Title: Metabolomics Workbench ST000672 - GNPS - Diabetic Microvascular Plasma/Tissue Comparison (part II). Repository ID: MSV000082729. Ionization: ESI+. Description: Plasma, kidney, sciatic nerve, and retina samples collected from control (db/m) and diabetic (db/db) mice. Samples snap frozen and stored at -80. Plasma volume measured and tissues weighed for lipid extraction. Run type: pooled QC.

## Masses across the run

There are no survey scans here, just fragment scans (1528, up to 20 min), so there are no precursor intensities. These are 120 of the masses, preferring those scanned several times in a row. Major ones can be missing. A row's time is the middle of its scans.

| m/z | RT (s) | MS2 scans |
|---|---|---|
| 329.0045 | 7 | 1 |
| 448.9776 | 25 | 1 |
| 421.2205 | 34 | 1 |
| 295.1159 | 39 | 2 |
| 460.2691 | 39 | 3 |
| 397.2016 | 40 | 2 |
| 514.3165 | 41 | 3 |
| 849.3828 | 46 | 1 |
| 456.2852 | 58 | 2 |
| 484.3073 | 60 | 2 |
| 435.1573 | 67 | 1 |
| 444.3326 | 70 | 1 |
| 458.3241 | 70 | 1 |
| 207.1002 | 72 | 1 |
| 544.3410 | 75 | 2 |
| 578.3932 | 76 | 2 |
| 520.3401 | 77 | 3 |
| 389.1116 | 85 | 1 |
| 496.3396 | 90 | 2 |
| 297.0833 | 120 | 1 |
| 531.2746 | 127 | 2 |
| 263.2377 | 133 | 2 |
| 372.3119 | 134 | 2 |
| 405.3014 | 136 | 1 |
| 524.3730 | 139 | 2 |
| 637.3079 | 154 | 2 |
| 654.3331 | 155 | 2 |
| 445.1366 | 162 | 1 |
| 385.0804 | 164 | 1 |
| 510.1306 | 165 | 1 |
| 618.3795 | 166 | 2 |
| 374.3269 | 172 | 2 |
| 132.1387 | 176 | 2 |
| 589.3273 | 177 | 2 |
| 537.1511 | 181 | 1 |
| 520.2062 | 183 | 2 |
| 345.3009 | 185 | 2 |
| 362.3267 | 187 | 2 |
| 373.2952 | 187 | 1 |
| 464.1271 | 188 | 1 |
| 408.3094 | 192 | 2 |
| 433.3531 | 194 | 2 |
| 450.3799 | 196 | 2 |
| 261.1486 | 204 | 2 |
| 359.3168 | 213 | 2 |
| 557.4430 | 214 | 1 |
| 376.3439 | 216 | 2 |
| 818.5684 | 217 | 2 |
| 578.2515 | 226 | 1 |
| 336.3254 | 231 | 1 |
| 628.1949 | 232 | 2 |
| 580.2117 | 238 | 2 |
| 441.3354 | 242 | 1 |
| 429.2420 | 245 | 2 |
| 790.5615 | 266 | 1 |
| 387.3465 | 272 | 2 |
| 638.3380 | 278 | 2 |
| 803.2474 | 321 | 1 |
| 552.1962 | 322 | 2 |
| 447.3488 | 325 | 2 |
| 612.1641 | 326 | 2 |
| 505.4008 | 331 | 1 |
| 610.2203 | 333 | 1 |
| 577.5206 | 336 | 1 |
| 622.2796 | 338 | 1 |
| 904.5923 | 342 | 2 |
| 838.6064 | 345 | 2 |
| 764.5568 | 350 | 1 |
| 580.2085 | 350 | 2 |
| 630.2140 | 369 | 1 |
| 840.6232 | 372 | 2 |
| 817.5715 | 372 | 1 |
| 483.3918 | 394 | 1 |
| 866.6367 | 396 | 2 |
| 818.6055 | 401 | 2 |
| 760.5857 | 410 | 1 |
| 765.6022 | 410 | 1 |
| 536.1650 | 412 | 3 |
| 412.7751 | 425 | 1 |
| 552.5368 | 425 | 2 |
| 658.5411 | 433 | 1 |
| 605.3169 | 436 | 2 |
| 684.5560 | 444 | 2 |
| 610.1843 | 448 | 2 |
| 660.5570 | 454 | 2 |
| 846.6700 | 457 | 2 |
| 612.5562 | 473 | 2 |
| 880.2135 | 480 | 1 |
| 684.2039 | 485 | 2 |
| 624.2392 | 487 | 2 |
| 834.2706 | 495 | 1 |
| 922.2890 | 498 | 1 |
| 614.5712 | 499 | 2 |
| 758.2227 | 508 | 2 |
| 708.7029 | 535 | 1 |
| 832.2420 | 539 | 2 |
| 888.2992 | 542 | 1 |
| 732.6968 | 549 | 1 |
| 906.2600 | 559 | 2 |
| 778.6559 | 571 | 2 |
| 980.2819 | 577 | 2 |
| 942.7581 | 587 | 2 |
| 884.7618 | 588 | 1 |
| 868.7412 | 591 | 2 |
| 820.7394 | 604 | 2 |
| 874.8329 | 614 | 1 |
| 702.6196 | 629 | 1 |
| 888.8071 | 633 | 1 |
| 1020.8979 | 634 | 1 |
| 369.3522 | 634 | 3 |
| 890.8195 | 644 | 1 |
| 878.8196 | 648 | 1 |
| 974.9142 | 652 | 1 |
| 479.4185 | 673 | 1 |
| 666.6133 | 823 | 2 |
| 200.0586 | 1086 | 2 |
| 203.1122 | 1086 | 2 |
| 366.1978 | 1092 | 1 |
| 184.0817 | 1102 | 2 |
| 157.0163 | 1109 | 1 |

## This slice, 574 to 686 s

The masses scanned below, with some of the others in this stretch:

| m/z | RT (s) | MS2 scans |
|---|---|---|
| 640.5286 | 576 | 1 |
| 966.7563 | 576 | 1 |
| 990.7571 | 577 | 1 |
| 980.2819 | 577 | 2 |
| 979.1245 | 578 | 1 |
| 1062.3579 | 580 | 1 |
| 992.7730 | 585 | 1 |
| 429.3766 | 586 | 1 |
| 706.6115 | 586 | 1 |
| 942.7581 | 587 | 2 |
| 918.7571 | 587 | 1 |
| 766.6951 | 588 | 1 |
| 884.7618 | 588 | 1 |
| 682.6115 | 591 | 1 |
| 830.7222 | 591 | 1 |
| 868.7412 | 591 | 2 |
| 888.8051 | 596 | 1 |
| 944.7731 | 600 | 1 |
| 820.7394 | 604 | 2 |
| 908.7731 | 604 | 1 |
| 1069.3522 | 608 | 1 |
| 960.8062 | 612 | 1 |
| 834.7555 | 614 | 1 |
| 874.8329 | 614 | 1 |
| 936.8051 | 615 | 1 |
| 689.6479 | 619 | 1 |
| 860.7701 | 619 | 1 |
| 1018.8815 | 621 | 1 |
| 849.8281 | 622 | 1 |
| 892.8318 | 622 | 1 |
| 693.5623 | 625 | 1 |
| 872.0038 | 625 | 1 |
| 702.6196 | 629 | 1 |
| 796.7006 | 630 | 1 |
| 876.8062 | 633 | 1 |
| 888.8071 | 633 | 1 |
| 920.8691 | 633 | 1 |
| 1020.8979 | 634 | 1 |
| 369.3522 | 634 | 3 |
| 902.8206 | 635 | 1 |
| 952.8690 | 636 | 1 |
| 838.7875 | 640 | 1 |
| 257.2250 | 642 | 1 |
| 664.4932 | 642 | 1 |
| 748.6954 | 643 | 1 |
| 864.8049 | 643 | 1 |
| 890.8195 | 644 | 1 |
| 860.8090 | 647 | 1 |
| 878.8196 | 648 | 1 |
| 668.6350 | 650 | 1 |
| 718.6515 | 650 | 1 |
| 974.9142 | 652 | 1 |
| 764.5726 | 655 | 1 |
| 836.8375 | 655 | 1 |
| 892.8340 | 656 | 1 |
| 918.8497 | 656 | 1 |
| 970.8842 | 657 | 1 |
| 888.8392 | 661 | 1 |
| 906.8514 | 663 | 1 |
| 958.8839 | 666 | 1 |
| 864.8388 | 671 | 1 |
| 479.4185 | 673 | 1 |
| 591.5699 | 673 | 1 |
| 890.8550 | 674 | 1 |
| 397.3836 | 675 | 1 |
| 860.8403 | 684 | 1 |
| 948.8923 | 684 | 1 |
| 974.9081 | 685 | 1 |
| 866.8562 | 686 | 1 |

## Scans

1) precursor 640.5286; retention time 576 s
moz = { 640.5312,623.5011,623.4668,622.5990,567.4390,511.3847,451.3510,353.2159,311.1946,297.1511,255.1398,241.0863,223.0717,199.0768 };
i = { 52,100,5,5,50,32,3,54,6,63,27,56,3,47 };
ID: Best ion formula, uncertain: C41H70NO4+. This ion alone may not settle the call.

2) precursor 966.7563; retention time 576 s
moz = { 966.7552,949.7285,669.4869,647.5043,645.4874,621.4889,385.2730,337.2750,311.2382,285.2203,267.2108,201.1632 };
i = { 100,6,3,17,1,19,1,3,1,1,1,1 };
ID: [M+NH4]+ of TG 60:13, C63H96O6 (rule-based lipid annotation).
Assigned peaks:
- 966.7552: precursor
- 949.7285: C63H97O6+
- 669.4869: C45H65O4+
- 647.5043: C43H67O4+
- 645.4874: C43H65O4+
- 621.4889: C41H65O4+
- 337.2750: C21H37O3+
- 311.2382: C22H31O+

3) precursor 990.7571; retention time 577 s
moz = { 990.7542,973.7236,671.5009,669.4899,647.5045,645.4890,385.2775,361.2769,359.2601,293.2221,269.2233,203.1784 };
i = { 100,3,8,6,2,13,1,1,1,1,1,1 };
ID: Composition C65H100NO6+; not identified further. Likely class: Glycerolipids.
Assigned peaks:
- 990.7542: precursor
- 669.4899: C45H65O4+
- 647.5045: C43H67O4+
- 645.4890: C43H65O4+
- 361.2769: C23H37O3+
- 359.2601: C23H35O3+

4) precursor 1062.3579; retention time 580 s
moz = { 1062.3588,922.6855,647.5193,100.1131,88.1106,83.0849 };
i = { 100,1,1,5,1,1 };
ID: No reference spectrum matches. No confident formula. Fragments with one fitting formula: 100.1131 C6H14N+, 83.0849 C6H11+.

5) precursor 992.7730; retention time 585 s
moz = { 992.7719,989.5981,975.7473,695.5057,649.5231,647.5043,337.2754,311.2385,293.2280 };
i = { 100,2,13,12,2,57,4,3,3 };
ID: [M+NH4]+ of TG 62:14, C65H98O6 (rule-based lipid annotation).
Assigned peaks:
- 992.7719: precursor
- 975.7473: C65H99O6+
- 695.5057: C47H67O4+
- 649.5231: C43H69O4+
- 647.5043: C43H67O4+
- 337.2754: C21H37O3+
- 311.2385: C22H31O+
- 293.2280: C22H29+

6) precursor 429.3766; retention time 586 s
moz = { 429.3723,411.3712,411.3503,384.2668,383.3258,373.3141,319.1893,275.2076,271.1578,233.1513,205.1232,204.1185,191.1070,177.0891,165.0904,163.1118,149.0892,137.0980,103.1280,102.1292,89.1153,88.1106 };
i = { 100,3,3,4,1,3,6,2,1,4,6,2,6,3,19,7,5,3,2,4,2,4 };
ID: Composition C29H49O2+; not identified further. A better scan would help confirm this.

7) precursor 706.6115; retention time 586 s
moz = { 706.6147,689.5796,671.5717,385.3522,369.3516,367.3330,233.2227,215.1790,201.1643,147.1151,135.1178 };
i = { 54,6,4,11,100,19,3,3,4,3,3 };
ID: Lipid CE 20:4;O (C47H76O3, [M+NH4]+); chains and positions are not fixed. A better scan would help confirm this.
Assigned peaks:
- 706.6147: precursor
- 369.3516: C27H45+

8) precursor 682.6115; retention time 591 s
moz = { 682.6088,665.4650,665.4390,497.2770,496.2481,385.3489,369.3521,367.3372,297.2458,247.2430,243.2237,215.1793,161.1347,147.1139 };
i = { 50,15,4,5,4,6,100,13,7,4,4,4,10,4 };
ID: Lipid CE 18:2;O (C45H76O3, [M+NH4]+); chains and positions are not fixed.
Assigned peaks:
- 682.6088: precursor
- 385.3489: C27H45O+
- 369.3521: C27H45+
- 367.3372: C27H43+

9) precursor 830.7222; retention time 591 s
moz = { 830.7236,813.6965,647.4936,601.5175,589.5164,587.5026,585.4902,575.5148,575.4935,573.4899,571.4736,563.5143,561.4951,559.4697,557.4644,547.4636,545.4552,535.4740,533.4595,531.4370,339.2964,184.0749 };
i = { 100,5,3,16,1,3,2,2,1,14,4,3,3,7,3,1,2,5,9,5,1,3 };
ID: Composition C52H96NO6+; not identified further. Likely class: Glycerolipids.
Assigned peaks:
- 830.7236: precursor
- 813.6965: C52H93O6+
- 587.5026: C38H67O4+
- 585.4902: C38H65O4+
- 573.4899: C37H65O4+
- 571.4736: C37H63O4+
- 545.4552: C35H61O4+
- 535.4740: C34H63O4+
- 533.4595: C34H61O4+

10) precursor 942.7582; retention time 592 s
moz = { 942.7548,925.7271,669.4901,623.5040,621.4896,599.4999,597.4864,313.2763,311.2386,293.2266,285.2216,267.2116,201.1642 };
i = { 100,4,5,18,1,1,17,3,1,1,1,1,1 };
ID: Lipid: TG 58:11 (C61H96O6, [M+NH4]+).
Assigned peaks:
- 942.7548: precursor
- 925.7271: C61H97O6+
- 669.4901: C45H65O4+
- 623.5040: C41H67O4+
- 621.4896: C41H65O4+
- 597.4864: C39H65O4+
- 313.2763: C19H37O3+
- 311.2386: C22H31O+
- 285.2216: C20H29O+
- 267.2116: C20H27+
- 201.1642: C15H21+

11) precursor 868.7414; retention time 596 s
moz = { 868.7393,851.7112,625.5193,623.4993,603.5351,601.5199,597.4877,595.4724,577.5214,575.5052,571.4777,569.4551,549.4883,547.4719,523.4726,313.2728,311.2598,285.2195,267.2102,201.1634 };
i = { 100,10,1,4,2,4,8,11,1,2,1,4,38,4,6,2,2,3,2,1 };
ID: triacylglycerol; TG 52:6; C55H94O6; [M+NH4]+. Sum composition; the individual chains are not resolved.
Assigned peaks:
- 868.7393: precursor
- 851.7112: C55H95O6+
- 603.5351: C39H71O4+
- 601.5199: C39H69O4+
- 597.4877: C39H65O4+
- 595.4724: C39H63O4+
- 575.5052: C37H67O4+
- 549.4883: C35H65O4+
- 547.4719: C35H63O4+
- 523.4726: C33H63O4+
- 311.2598: C19H35O3+
- 267.2102: C20H27+

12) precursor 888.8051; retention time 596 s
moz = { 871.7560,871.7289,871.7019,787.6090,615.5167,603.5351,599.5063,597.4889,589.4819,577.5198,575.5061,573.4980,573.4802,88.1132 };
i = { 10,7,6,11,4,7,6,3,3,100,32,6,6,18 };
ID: Composition C56H106NO6+; not identified further.
Assigned peaks:
- 603.5351: C39H71O4+
- 577.5198: C37H69O4+
- 575.5061: C37H67O4+

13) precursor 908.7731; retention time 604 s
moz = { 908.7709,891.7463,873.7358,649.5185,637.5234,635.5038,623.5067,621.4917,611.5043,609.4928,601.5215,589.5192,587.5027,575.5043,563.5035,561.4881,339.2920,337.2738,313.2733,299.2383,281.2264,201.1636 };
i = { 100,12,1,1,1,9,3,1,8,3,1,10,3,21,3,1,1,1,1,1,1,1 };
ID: Lipid: TG 55:7 (C58H98O6, [M+NH4]+).
Assigned peaks:
- 908.7709: precursor
- 891.7463: C58H99O6+
- 649.5185: C43H69O4+
- 637.5234: C42H69O4+
- 635.5038: C42H67O4+
- 623.5067: C41H67O4+
- 611.5043: C40H67O4+
- 609.4928: C40H65O4+
- 589.5192: C38H69O4+
- 587.5027: C38H67O4+
- 575.5043: C37H67O4+
- 563.5035: C36H67O4+
- 337.2738: C21H37O3+
- 313.2733: C19H37O3+
- 299.2383: C21H31O+
- 281.2264: C21H29+

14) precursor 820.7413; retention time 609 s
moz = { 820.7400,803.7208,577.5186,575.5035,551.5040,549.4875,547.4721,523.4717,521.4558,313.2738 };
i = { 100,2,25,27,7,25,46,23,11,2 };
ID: triacylglycerol; TG 48:2; C51H94O6; [M+NH4]+.
Assigned peaks:
- 820.7400: precursor
- 577.5186: C37H69O4+
- 575.5035: C37H67O4+
- 551.5040: C35H67O4+
- 549.4875: C35H65O4+
- 547.4721: C35H63O4+
- 523.4717: C33H63O4+
- 521.4558: C33H61O4+
- 313.2738: C19H37O3+

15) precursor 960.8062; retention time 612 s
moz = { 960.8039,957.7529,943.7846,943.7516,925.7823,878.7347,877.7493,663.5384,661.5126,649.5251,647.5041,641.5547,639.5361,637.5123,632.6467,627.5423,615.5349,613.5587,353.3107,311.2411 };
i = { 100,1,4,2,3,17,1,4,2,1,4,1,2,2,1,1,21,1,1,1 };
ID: Lipid: TG 59:9 (C62H102O6, [M+NH4]+).
Assigned peaks:
- 960.8039: precursor
- 943.7846: C62H103O6+
- 878.7347: C57H98O6+•
- 663.5384: C44H71O4+
- 647.5041: C43H67O4+
- 639.5361: C42H71O4+
- 615.5349: C40H71O4+

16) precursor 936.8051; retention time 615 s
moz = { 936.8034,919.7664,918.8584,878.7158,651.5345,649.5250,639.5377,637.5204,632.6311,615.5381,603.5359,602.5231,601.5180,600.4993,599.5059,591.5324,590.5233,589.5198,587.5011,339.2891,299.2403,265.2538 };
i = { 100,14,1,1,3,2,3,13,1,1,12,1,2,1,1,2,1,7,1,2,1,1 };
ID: Composition C60H106NO6+; not identified further. Likely class: Glycerolipids.
Assigned peaks:
- 936.8034: precursor
- 651.5345: C43H71O4+
- 649.5250: C43H69O4+
- 639.5377: C42H71O4+
- 637.5204: C42H69O4+
- 615.5381: C40H71O4+
- 603.5359: C39H71O4+
- 601.5180: C39H69O4+
- 600.4993: C38H66NO4+
- 599.5059: C39H67O4+
- 589.5198: C38H69O4+
- 339.2891: C21H39O3+
- 299.2403: C21H31O+
- 265.2538: C18H33O+

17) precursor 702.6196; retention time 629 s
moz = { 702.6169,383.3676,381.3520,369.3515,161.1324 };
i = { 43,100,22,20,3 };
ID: Composition C48H80NO2+; not identified further. Likely class: Steroids and steroid derivatives.
Assigned peaks:
- 702.6169: precursor
- 383.3676: C28H47+
- 381.3520: C28H45+
- 369.3515: C27H45+

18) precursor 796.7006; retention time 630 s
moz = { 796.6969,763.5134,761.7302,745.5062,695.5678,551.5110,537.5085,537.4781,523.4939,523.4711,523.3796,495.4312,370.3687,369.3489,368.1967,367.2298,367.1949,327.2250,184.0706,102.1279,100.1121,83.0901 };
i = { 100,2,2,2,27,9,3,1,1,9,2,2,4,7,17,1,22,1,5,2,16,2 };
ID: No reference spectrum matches. No confident formula. Fragments with one fitting formula: 102.1279 C6H16N+, 100.1121 C6H14N+.

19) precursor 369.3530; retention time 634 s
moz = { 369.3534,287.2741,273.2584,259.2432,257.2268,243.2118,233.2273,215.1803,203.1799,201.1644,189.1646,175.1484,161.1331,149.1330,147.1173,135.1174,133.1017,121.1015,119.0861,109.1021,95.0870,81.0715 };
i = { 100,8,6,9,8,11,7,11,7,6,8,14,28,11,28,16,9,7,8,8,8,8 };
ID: Composition C27H45+; not identified further. Likely class: Steroids and steroid derivatives.
Assigned peaks:
- 369.3534: precursor
- 287.2741: C21H35+
- 273.2584: C20H33+
- 259.2432: C19H31+
- 257.2268: C19H29+
- 243.2118: C18H27+
- 233.2273: C17H29+
- 215.1803: C16H23+
- 203.1799: C15H23+
- 201.1644: C15H21+
- 189.1646: C14H21+
- 175.1484: C13H19+
- 161.1331: C12H17+
- 149.1330: C11H17+
- 147.1173: C11H15+
- 135.1174: C10H15+
- 133.1017: C10H13+
- 121.1015: C9H13+
- 119.0861: C9H11+
- 109.1021: C8H13+
- 95.0870: C7H11+

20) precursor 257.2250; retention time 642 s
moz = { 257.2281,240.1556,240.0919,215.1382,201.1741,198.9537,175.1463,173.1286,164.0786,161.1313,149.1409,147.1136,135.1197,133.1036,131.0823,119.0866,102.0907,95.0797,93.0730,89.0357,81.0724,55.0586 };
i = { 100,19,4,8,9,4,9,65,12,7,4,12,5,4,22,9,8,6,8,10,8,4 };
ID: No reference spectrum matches. No confident formula.

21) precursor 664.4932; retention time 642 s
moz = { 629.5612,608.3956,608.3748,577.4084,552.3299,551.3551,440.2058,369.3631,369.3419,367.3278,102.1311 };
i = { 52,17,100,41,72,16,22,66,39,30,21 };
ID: Best ion formula, uncertain: C35H71NO8P+.

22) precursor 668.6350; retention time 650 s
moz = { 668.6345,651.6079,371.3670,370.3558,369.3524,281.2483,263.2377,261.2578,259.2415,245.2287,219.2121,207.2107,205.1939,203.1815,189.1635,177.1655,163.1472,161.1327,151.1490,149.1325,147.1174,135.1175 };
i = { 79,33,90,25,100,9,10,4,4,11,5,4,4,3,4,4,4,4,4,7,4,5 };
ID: [M+NH4]+ of CE 18:1, C45H78O2 (rule-based lipid annotation).
Assigned peaks:
- 668.6345: precursor
- 651.6079: C45H79O2+
- 371.3670: C27H47+
- 369.3524: C27H45+
- 281.2483: C18H33O2+
- 263.2377: C18H31O+
- 261.2578: C19H33+
- 259.2415: C19H31+
- 245.2287: C18H29+
- 219.2121: C16H27+
- 177.1655: C13H21+
- 161.1327: C12H17+
- 149.1325: C11H17+
- 135.1175: C10H15+

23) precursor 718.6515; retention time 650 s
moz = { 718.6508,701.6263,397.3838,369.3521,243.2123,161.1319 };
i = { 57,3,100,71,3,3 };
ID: CE 22:4, C49H80O2, [M+NH4]+; cholesteryl ester by its class-specific fragments.
Assigned peaks:
- 718.6508: precursor
- 397.3838: C29H49+
- 369.3521: C27H45+

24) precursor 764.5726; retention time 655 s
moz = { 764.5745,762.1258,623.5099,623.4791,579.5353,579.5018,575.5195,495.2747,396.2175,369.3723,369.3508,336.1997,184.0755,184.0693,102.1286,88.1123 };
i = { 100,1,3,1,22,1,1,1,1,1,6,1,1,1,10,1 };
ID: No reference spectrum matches. No confident formula. Fragments with one fitting formula: 102.1286 C6H16N+, 88.1123 C5H14N+.

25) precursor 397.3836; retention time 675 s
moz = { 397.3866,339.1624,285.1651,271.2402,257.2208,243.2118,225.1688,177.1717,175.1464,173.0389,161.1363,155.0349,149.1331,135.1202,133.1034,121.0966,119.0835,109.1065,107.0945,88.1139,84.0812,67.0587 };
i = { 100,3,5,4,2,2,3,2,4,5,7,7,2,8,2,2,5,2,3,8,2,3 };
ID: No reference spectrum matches. No confident formula. Fragments with one fitting formula: 149.1331 C11H17+, 121.0966 C4H13N2O2+, 84.0812 C5H10N+.

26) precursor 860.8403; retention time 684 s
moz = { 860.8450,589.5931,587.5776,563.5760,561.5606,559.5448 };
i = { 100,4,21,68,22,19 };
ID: Best ion formula, uncertain: C56H110NO4+.
Assigned peaks:
- 860.8450: precursor
- 589.5931: C40H77O2+
- 587.5776: C40H75O2+
- 563.5760: C38H75O2+
- 561.5606: C38H73O2+
- 559.5448: C38H71O2+

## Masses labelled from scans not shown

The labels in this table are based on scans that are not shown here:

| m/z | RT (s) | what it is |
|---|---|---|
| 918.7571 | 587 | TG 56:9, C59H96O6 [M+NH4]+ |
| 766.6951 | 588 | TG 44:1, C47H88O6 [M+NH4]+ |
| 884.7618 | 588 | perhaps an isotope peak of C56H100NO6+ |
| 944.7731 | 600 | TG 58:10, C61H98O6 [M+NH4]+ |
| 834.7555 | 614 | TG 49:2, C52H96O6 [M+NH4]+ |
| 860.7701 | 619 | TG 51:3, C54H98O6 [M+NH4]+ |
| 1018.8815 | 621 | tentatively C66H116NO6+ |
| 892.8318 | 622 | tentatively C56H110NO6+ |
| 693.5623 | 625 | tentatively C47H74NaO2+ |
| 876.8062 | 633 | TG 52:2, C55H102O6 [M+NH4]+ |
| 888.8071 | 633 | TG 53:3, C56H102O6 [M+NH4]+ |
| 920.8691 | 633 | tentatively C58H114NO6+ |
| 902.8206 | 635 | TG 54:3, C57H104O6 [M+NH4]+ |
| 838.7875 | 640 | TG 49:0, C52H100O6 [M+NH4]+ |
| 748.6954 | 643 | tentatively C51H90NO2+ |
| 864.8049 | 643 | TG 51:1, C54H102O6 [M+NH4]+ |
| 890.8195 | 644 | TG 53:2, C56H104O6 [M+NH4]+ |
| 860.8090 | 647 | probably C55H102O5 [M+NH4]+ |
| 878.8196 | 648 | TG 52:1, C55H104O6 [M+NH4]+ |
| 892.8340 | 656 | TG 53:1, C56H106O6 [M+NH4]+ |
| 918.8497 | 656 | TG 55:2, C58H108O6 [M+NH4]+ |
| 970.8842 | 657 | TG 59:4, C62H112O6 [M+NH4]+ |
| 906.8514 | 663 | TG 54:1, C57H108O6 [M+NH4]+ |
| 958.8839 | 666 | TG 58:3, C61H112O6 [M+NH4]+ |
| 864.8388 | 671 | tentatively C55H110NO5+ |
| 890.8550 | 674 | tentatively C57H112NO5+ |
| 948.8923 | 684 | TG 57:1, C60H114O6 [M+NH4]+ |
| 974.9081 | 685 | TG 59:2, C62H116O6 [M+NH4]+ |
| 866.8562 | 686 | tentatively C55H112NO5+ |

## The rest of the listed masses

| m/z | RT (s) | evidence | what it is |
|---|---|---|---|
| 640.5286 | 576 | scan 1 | tentatively C41H70NO4+ |
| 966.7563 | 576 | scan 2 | TG 60:13, C63H96O6 [M+NH4]+ |
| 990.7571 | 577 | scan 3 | C65H100NO6+ |
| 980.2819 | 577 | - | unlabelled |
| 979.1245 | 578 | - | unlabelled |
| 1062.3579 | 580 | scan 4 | unlabelled |
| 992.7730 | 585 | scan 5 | TG 62:14, C65H98O6 [M+NH4]+ |
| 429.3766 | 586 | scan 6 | probably C29H49O2+ |
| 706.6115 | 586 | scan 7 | likely CE 20:4;O, C47H76O3 [M+NH4]+ |
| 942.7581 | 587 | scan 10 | TG 58:11, C61H96O6 [M+NH4]+ |
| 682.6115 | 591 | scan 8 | CE 18:2;O, C45H76O3 [M+NH4]+ |
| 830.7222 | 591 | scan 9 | C52H96NO6+ |
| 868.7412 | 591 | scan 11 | TG 52:6, C55H94O6 [M+NH4]+ |
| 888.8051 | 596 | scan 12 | C56H106NO6+ |
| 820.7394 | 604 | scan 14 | TG 48:2, C51H94O6 [M+NH4]+ |
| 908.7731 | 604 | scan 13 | TG 55:7, C58H98O6 [M+NH4]+ |
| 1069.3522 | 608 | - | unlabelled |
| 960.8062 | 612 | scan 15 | TG 59:9, C62H102O6 [M+NH4]+ |
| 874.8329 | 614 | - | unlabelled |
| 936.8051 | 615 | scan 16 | C60H106NO6+ |
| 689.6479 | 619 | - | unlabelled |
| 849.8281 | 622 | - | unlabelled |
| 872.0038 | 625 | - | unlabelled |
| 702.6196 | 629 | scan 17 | C48H80NO2+ |
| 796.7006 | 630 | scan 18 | unlabelled |
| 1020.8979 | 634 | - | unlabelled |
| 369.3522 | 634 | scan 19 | C27H45+ |
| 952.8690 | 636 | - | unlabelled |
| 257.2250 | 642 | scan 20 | unlabelled |
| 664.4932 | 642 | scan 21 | tentatively C35H71NO8P+ |
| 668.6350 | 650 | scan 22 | CE 18:1, C45H78O2 [M+NH4]+ |
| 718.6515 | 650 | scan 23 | CE 22:4, C49H80O2 [M+NH4]+ |
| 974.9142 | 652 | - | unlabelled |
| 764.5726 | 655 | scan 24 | unlabelled |
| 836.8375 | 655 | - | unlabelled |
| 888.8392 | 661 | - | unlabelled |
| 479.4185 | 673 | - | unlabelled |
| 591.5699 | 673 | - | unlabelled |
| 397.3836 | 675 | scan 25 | unlabelled |
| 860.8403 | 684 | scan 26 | tentatively C56H110NO4+ |